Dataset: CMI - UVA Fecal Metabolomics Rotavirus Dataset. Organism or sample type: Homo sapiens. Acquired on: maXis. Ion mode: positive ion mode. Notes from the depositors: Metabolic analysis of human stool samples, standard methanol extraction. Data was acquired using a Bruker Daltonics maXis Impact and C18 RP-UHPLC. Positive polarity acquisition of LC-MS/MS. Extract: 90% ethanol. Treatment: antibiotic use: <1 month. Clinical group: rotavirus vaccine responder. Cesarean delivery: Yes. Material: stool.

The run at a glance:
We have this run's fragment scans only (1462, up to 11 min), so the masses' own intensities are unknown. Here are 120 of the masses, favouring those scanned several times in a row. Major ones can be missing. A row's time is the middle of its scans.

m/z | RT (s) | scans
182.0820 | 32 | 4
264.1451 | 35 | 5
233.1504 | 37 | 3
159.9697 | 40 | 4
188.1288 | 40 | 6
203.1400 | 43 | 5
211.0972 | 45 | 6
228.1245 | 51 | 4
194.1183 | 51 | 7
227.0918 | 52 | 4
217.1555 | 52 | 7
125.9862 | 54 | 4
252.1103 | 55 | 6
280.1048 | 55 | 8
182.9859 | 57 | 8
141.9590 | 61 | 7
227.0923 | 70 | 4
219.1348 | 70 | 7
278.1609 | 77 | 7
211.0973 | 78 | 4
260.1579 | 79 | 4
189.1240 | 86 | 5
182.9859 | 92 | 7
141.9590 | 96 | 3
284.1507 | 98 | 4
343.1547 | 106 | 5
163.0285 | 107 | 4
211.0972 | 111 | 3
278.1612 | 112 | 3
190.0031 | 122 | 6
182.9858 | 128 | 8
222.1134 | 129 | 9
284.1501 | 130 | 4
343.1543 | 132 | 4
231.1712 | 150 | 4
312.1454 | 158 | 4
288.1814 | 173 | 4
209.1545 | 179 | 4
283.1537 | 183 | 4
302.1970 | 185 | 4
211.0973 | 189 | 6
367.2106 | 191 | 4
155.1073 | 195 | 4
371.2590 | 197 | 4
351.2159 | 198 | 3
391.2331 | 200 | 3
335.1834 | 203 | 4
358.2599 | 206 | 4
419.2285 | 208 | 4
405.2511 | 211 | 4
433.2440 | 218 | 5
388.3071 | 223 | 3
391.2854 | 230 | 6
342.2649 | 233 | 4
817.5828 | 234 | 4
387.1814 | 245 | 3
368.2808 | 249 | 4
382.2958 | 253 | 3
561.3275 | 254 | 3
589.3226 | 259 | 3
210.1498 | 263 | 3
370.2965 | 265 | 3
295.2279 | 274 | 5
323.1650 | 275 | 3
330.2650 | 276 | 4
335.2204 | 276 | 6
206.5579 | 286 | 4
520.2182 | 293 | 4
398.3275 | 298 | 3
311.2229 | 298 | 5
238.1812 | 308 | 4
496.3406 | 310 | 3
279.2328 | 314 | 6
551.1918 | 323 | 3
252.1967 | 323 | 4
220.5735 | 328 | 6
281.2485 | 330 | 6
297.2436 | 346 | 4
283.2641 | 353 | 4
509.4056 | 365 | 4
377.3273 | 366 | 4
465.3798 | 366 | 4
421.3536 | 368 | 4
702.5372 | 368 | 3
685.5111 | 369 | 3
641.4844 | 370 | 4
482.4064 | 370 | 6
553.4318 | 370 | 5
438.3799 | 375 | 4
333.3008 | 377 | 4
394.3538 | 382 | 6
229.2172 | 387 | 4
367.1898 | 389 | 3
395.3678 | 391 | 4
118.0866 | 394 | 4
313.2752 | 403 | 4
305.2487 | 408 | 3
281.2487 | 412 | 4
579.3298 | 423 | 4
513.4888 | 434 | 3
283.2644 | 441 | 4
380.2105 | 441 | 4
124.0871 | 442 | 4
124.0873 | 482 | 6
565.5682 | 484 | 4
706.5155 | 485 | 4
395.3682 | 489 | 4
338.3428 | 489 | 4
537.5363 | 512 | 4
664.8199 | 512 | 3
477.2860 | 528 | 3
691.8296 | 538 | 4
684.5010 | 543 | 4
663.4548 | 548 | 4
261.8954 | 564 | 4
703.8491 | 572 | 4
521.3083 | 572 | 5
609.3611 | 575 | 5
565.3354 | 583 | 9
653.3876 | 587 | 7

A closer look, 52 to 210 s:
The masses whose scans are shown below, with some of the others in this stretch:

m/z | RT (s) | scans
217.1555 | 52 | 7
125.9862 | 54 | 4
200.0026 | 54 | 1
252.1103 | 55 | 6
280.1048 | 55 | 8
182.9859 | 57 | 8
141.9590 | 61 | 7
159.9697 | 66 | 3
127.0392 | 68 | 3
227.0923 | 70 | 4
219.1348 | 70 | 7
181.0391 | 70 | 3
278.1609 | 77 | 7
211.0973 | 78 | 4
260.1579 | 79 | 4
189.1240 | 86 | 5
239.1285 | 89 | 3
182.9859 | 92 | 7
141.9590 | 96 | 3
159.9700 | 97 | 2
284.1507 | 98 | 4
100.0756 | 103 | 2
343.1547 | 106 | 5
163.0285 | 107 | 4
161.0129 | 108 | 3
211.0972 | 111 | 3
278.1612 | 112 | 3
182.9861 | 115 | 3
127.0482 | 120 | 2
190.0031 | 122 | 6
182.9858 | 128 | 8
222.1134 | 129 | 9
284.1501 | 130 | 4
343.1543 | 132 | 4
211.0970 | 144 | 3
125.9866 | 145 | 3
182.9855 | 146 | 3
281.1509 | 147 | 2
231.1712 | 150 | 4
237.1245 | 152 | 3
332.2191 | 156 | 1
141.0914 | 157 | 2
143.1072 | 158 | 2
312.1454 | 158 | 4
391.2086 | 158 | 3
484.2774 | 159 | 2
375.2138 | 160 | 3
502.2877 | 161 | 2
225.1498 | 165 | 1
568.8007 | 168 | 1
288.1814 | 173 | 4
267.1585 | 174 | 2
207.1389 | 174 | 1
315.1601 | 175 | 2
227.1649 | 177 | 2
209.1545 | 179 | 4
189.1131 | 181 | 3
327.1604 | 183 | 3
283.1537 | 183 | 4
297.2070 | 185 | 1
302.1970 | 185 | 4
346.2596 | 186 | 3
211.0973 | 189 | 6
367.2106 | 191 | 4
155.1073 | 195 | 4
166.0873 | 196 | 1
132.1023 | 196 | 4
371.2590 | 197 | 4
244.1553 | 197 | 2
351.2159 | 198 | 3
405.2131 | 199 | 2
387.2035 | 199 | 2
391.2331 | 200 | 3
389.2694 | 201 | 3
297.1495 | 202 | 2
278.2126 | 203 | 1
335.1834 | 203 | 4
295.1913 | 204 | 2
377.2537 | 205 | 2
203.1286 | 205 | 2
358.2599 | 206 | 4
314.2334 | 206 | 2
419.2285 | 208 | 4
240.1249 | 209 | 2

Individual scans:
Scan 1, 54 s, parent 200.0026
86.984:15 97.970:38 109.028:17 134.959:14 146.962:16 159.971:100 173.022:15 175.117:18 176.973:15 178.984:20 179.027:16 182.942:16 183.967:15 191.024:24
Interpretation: Reads as inorganic or metal-containing ion. Confidence 0.65.

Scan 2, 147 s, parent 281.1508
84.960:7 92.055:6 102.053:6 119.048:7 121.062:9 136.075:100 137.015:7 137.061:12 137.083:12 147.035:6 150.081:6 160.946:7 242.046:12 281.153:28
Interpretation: C14H21N2O4+; most likely C14H20N2O4 as [M+H]+. No structure assigned. Confidence 0.82. Likely class: Carboxylic acids and derivatives.
Annotated peaks:
- m/z 281.153 precursor
- m/z 137.083 C8H11NO+•
- m/z 136.075 C8H10NO+
- m/z 119.048 C8H7O+

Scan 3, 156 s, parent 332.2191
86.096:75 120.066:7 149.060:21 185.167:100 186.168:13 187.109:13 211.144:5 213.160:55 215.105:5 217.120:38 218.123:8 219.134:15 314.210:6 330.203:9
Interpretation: Best ion formula, uncertain: C15H30N3O5+. Another ion of the same compound would help confirm this. Confidence 0.63.
Annotated peaks:
- m/z 219.134 C9H19N2O4+
- m/z 213.160 C11H21N2O2+
- m/z 211.144 C11H19N2O2+
- m/z 149.060 C9H9O2+
- m/z 120.066 C4H10NO3+
- m/z 86.096 C5H12N+

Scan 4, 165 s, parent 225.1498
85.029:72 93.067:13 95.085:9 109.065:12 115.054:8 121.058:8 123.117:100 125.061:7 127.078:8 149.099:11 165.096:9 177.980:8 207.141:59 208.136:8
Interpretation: Best ion formula, uncertain: C13H21O3+. Confidence 0.82.
Annotated peaks:
- m/z 125.061 C7H9O2+
- m/z 123.117 C9H15+
- m/z 115.054 C9H7+
- m/z 109.065 C7H9O+
- m/z 95.085 C7H11+
- m/z 85.029 C4H5O2+

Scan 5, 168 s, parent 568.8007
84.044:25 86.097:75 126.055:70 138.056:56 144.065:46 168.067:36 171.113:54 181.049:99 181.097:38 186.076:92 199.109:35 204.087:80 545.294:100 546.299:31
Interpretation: Small ions: 171.113 C8H15N2O2+, 144.065 C6H10NO3+, 138.056 C7H8NO2+, 126.055 C6H8NO2+, 86.097 C5H12N+.

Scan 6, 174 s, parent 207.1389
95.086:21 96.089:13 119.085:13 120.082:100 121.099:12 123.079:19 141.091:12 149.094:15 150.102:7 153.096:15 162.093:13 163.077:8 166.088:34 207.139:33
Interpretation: Small ions: 95.086 C7H11+.

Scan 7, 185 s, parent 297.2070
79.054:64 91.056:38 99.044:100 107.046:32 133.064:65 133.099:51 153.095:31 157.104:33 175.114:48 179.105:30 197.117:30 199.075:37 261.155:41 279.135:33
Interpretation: The ion is C17H29O4+. Much of the strong signal is not assigned to this ion.

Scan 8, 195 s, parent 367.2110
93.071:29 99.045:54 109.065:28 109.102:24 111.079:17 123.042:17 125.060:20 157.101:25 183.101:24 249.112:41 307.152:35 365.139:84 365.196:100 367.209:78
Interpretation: Best ion formula, uncertain: C18H32NaO6+. This scan alone may not settle the call.

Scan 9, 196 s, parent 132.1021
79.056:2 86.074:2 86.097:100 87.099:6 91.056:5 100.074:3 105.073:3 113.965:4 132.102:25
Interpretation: C6H14NO2+; most likely C6H13NO2 as [M+H]+. No structure assigned. Confidence 0.88. Likely class: Carboxylic acids and derivatives. This scan alone may not settle the call.
Chance of each structure for C6H13NO2 [M+H]+:
- Isoleucine, CCC(C)C(N)C(=O)O 0.10
- butylaminomethyl formate, CCCCNCOC=O 0.03
- not listed 0.87
Annotated peaks:
- m/z 132.102 precursor
- m/z 86.097 C5H12N+ (CH2O2 lost)

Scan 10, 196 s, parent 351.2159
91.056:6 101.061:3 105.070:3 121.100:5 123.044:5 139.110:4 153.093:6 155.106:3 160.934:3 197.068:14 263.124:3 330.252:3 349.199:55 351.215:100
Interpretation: Best ion formula, uncertain: C18H32NaO5+. This scan alone may not settle the call.

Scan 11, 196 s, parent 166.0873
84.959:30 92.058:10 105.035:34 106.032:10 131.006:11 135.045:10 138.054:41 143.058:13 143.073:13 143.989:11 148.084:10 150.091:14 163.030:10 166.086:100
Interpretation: Precursor loses CH5N to 135.045.

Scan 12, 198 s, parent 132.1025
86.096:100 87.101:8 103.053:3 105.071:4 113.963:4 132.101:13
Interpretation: [M+H]+ of C6H13NO2; a weak lead is Leucine, CC(C)CC(N)C(=O)O or something close to it. Confidence 0.57. Likely class: Carboxylic acids and derivatives. This scan alone may not settle the call.
Annotated peaks:
- m/z 132.101 precursor
- m/z 86.096 C5H12N+ (CH2O2 lost)

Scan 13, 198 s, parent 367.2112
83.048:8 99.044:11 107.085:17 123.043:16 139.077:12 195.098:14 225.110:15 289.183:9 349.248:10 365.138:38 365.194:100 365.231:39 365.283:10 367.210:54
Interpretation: Best ion formula, uncertain: C18H32NaO6+. This scan alone may not settle the call.

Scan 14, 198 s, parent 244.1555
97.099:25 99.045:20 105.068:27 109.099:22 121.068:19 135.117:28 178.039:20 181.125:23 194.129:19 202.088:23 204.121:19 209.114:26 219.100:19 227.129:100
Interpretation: Best ion formula, uncertain: C12H22NO4+. This scan alone may not settle the call. Much of the strong signal is not assigned to this ion.

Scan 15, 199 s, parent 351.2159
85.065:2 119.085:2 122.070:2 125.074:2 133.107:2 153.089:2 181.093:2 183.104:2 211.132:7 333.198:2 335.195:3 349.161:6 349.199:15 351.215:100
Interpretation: Best ion formula, uncertain: C18H32NaO5+. This scan alone may not settle the call.

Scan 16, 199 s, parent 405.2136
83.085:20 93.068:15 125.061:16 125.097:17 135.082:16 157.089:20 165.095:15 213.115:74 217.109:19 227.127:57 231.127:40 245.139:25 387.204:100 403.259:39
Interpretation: Small ions: 83.085 C6H11+. Ranked ion formulas (unconfirmed): C20H29N4O5+, score 0.12.

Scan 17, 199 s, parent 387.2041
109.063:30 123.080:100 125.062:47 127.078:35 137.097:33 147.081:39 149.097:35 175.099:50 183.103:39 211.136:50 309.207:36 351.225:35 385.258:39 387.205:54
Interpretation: Small ions: 149.097 C10H13O+, 137.097 C9H13O+. Ranked ion formulas (unconfirmed): C20H27N4O4+, score 0.10.

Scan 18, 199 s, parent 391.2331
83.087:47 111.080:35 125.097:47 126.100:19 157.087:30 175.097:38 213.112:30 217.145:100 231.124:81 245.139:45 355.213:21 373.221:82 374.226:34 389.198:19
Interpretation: Best ion formula, uncertain: C19H35O8+.
Annotated peaks:
- m/z 373.221 C19H33O7+ (H2O lost)
- m/z 355.213 C19H31O6+ (2 H2O lost)
- m/z 245.139 C12H21O5+
- m/z 231.124 C11H19O5+
- m/z 217.145 C11H21O4+
- m/z 213.112 C11H17O4+
- m/z 175.097 C8H15O4+
- m/z 157.087 C8H13O3+
- m/z 125.097 C8H13O+
- m/z 111.080 C7H11O+
- m/z 83.087 C6H11+

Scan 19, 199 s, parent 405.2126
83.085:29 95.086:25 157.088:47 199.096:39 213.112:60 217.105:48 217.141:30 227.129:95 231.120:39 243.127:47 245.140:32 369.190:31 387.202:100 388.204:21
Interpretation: Precursor loses H2O to 387.202, 2 H2O to 369.190. Small ions: 95.086 C7H11+, 83.085 C6H11+.

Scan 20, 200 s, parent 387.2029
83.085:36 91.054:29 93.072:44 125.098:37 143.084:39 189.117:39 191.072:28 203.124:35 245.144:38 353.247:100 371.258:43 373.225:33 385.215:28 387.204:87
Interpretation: Small ions: 91.054 C7H7+.

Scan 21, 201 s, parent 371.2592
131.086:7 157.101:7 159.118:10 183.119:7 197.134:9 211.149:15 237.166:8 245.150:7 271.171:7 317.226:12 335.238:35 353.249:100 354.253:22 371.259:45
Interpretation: C24H35O3+; most likely C24H38O5 as [M+H-2H2O]+. No structure assigned. Confidence 0.75. Likely class: Steroids and steroid derivatives.
Chance of each structure for C24H38O5 [M+H-2H2O]+:
- CC(CCC(=O)O)C1CCC2C3C(=CC(O)C12C)C1(C)CCC(O)CC1CC3O 0.12
- CC(CCC(=O)O)C1CCC2C3C(=O)C(O)C4CC(O)CCC4(C)C3CCC12C 0.10
- CC(CCC(=O)O)C1CCC2C3C(O)C=C4CC(O)CCC4(C)C3C(O)CC12C 0.03
- not listed 0.75
Annotated peaks:
- m/z 371.259 precursor
- m/z 353.249 C24H33O2+ (H2O lost)
- m/z 335.238 C24H31O+ (2 H2O lost)
- m/z 317.226 C24H29+ (3 H2O lost)
- m/z 271.171 C18H23O2+
- m/z 211.149 C16H19+
- m/z 159.118 C12H15+
- m/z 157.101 C12H13+
- m/z 131.086 C10H11+

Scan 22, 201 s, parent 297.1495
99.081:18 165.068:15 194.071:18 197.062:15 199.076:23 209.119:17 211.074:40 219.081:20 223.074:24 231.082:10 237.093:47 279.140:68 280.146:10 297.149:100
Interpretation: The ion is C19H21O3+. This scan alone may not settle the call.

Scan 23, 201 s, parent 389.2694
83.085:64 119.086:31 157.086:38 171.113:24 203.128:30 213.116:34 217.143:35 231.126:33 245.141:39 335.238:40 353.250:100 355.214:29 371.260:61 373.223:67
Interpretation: Comes out with scan 21, and together they fit one molecule, C24H38O5, as [M+H-2H2O]+ there and [M+H-H2O]+ here. So this ion is probably C24H37O4+.

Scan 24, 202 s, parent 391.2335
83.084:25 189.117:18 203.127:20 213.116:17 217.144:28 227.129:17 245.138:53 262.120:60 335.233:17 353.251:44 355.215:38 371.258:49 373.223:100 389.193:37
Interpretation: Best ion formula, uncertain: C19H35O8+.

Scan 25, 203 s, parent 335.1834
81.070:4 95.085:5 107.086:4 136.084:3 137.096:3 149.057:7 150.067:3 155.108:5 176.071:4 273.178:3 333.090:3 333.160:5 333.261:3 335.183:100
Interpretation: Best ion formula, uncertain: C17H28NaO5+. Another ion of the same compound would help confirm this.

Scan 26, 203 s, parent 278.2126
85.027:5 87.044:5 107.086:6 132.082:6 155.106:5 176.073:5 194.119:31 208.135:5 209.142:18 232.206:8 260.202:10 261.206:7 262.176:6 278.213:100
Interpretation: C17H28NO2+; most likely C17H27NO2 as [M+H]+. No structure assigned.

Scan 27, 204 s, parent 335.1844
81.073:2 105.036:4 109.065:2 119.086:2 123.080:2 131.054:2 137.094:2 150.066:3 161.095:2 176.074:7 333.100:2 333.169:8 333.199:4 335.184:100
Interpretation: Best ion formula, uncertain: C17H28NaO5+. Another ion of the same compound would help confirm this.

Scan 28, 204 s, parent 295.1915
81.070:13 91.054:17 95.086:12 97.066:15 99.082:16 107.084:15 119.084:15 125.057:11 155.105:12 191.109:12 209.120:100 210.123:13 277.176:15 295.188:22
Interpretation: Best ion formula, uncertain: C17H27O4+.

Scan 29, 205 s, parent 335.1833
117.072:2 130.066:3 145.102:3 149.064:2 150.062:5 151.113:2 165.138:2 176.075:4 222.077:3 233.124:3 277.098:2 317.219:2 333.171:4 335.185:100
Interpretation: Best ion formula, uncertain: C17H28NaO5+. Another ion of the same compound would help confirm this.

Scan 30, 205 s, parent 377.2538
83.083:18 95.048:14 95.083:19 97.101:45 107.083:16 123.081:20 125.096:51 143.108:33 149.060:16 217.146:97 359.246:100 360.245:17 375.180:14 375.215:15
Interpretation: The ion is C19H37O7+. This scan alone may not settle the call.

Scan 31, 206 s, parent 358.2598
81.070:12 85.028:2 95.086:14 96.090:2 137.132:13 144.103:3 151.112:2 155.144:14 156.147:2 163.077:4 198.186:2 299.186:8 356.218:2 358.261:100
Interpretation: C19H36NO5+; most likely C19H35NO5 as [M+H]+. No structure assigned. Confidence 0.75.
Annotated peaks:
- m/z 299.186 C16H27O5+ (C3H9N lost)
- m/z 198.186 C12H24NO+
- m/z 163.077 C10H11O2+
- m/z 155.144 C10H19O+
- m/z 151.112 C10H15O+
- m/z 137.132 C10H17+
- m/z 95.086 C7H11+
- m/z 85.028 C4H5O2+
- m/z 81.070 C6H9+

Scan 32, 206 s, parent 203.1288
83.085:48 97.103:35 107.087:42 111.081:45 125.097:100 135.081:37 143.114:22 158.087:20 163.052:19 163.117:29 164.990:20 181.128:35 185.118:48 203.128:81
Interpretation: The ion is C10H19O4+. Much of the strong signal is not assigned to this ion.

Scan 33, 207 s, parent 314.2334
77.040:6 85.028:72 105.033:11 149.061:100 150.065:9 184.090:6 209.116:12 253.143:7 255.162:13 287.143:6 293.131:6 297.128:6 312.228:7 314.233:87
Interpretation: Best ion formula, uncertain: C17H32NO4+. Confidence 0.79.
Annotated peaks:
- m/z 314.233 precursor
- m/z 149.061 C9H9O2+
- m/z 105.033 C7H5O+
- m/z 85.028 C4H5O2+
- m/z 77.040 C6H5+

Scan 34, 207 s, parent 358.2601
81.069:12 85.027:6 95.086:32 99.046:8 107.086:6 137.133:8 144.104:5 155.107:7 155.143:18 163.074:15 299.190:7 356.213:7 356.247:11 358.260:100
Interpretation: Best ion formula, uncertain: C19H36NO5+.

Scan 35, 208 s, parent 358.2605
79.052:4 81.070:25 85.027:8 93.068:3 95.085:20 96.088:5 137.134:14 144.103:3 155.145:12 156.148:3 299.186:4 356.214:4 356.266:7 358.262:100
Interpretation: Precursor loses C3H9N to 299.186. Small ions: 144.103 C7H14NO2+, 81.070 C6H9+.

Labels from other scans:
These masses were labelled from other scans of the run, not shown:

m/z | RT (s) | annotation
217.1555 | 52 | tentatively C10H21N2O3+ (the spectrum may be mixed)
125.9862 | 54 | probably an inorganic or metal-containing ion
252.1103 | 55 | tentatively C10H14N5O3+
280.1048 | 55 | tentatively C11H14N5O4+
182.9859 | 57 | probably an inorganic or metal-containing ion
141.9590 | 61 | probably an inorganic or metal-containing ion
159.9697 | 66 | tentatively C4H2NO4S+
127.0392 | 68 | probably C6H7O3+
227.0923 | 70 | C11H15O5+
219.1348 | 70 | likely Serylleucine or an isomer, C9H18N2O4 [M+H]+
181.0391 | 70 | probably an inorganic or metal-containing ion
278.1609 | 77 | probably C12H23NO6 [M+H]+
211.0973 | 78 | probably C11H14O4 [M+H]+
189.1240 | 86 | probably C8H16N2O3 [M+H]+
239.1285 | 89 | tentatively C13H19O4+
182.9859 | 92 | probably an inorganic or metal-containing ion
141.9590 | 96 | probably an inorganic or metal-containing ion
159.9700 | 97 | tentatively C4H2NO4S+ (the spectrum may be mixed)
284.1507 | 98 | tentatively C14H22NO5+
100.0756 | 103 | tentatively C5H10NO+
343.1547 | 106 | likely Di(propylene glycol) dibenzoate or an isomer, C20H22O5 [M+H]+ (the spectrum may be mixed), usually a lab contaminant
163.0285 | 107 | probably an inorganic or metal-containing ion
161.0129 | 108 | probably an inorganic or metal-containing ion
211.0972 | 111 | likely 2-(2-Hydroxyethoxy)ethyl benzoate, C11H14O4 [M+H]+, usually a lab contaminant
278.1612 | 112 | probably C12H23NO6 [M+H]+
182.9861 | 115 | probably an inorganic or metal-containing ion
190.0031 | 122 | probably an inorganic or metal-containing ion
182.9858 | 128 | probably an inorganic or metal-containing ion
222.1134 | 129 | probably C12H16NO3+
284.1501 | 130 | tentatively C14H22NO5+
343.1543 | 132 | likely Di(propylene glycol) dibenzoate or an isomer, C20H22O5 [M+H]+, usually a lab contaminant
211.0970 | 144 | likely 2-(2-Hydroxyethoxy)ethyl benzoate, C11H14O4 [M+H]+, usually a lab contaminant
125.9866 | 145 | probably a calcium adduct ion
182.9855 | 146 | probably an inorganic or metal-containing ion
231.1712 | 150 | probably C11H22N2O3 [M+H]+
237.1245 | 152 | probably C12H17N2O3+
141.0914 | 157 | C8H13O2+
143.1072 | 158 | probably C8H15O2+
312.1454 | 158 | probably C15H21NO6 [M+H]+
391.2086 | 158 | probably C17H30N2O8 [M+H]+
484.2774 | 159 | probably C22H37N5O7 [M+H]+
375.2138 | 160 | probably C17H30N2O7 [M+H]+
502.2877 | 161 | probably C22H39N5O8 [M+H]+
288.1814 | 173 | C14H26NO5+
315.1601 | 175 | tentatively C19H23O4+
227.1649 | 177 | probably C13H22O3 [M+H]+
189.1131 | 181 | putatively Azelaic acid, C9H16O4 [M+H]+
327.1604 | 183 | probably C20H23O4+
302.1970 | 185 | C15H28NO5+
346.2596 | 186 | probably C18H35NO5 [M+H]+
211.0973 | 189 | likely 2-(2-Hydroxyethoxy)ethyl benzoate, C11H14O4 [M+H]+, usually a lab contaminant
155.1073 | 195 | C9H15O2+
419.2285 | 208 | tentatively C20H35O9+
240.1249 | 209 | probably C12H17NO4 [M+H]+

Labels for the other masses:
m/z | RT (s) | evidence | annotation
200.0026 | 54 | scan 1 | probably an inorganic or metal-containing ion
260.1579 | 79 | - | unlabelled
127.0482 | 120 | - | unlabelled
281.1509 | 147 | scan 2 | probably C14H20N2O4 [M+H]+
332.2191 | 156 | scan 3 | tentatively C15H30N3O5+
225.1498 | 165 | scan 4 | tentatively C13H21O3+
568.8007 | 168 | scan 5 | unlabelled
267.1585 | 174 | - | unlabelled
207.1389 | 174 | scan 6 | unlabelled
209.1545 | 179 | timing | probably [M+H-H2O]+ of the molecule that gives 227.1649 (C13H22O3)
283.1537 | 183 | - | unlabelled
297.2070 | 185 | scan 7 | probably C17H29O4+ (the spectrum may be mixed)
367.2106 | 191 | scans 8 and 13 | tentatively C18H32NaO6+
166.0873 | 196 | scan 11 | unlabelled
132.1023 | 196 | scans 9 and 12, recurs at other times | tentatively Leucine or an isomer, C6H13NO2 [M+H]+ (perhaps background, or a peak's tail)
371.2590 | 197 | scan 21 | probably C24H38O5 [M+H-2H2O]+
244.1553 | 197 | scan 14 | tentatively C12H22NO4+ (the spectrum may be mixed)
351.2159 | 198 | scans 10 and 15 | tentatively C18H32NaO5+
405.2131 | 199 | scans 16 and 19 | unlabelled
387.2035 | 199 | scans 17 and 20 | unlabelled
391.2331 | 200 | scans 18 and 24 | tentatively C19H35O8+
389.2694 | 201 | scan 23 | probably C24H37O4+
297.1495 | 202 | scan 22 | probably C19H21O3+
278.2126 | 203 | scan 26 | probably C17H27NO2 [M+H]+
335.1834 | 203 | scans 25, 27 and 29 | tentatively C17H28NaO5+
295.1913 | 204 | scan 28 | tentatively C17H27O4+
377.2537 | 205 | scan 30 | probably C19H37O7+
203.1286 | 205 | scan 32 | probably C10H19O4+ (the spectrum may be mixed)
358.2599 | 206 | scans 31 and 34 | probably C19H35NO5 [M+H]+
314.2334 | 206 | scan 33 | tentatively C17H32NO4+

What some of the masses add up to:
- At 177 s, 2 masses probably come from one molecule, C13H22O3: 227.1649 [M+H]+ and 209.1545 [M+H-H2O]+.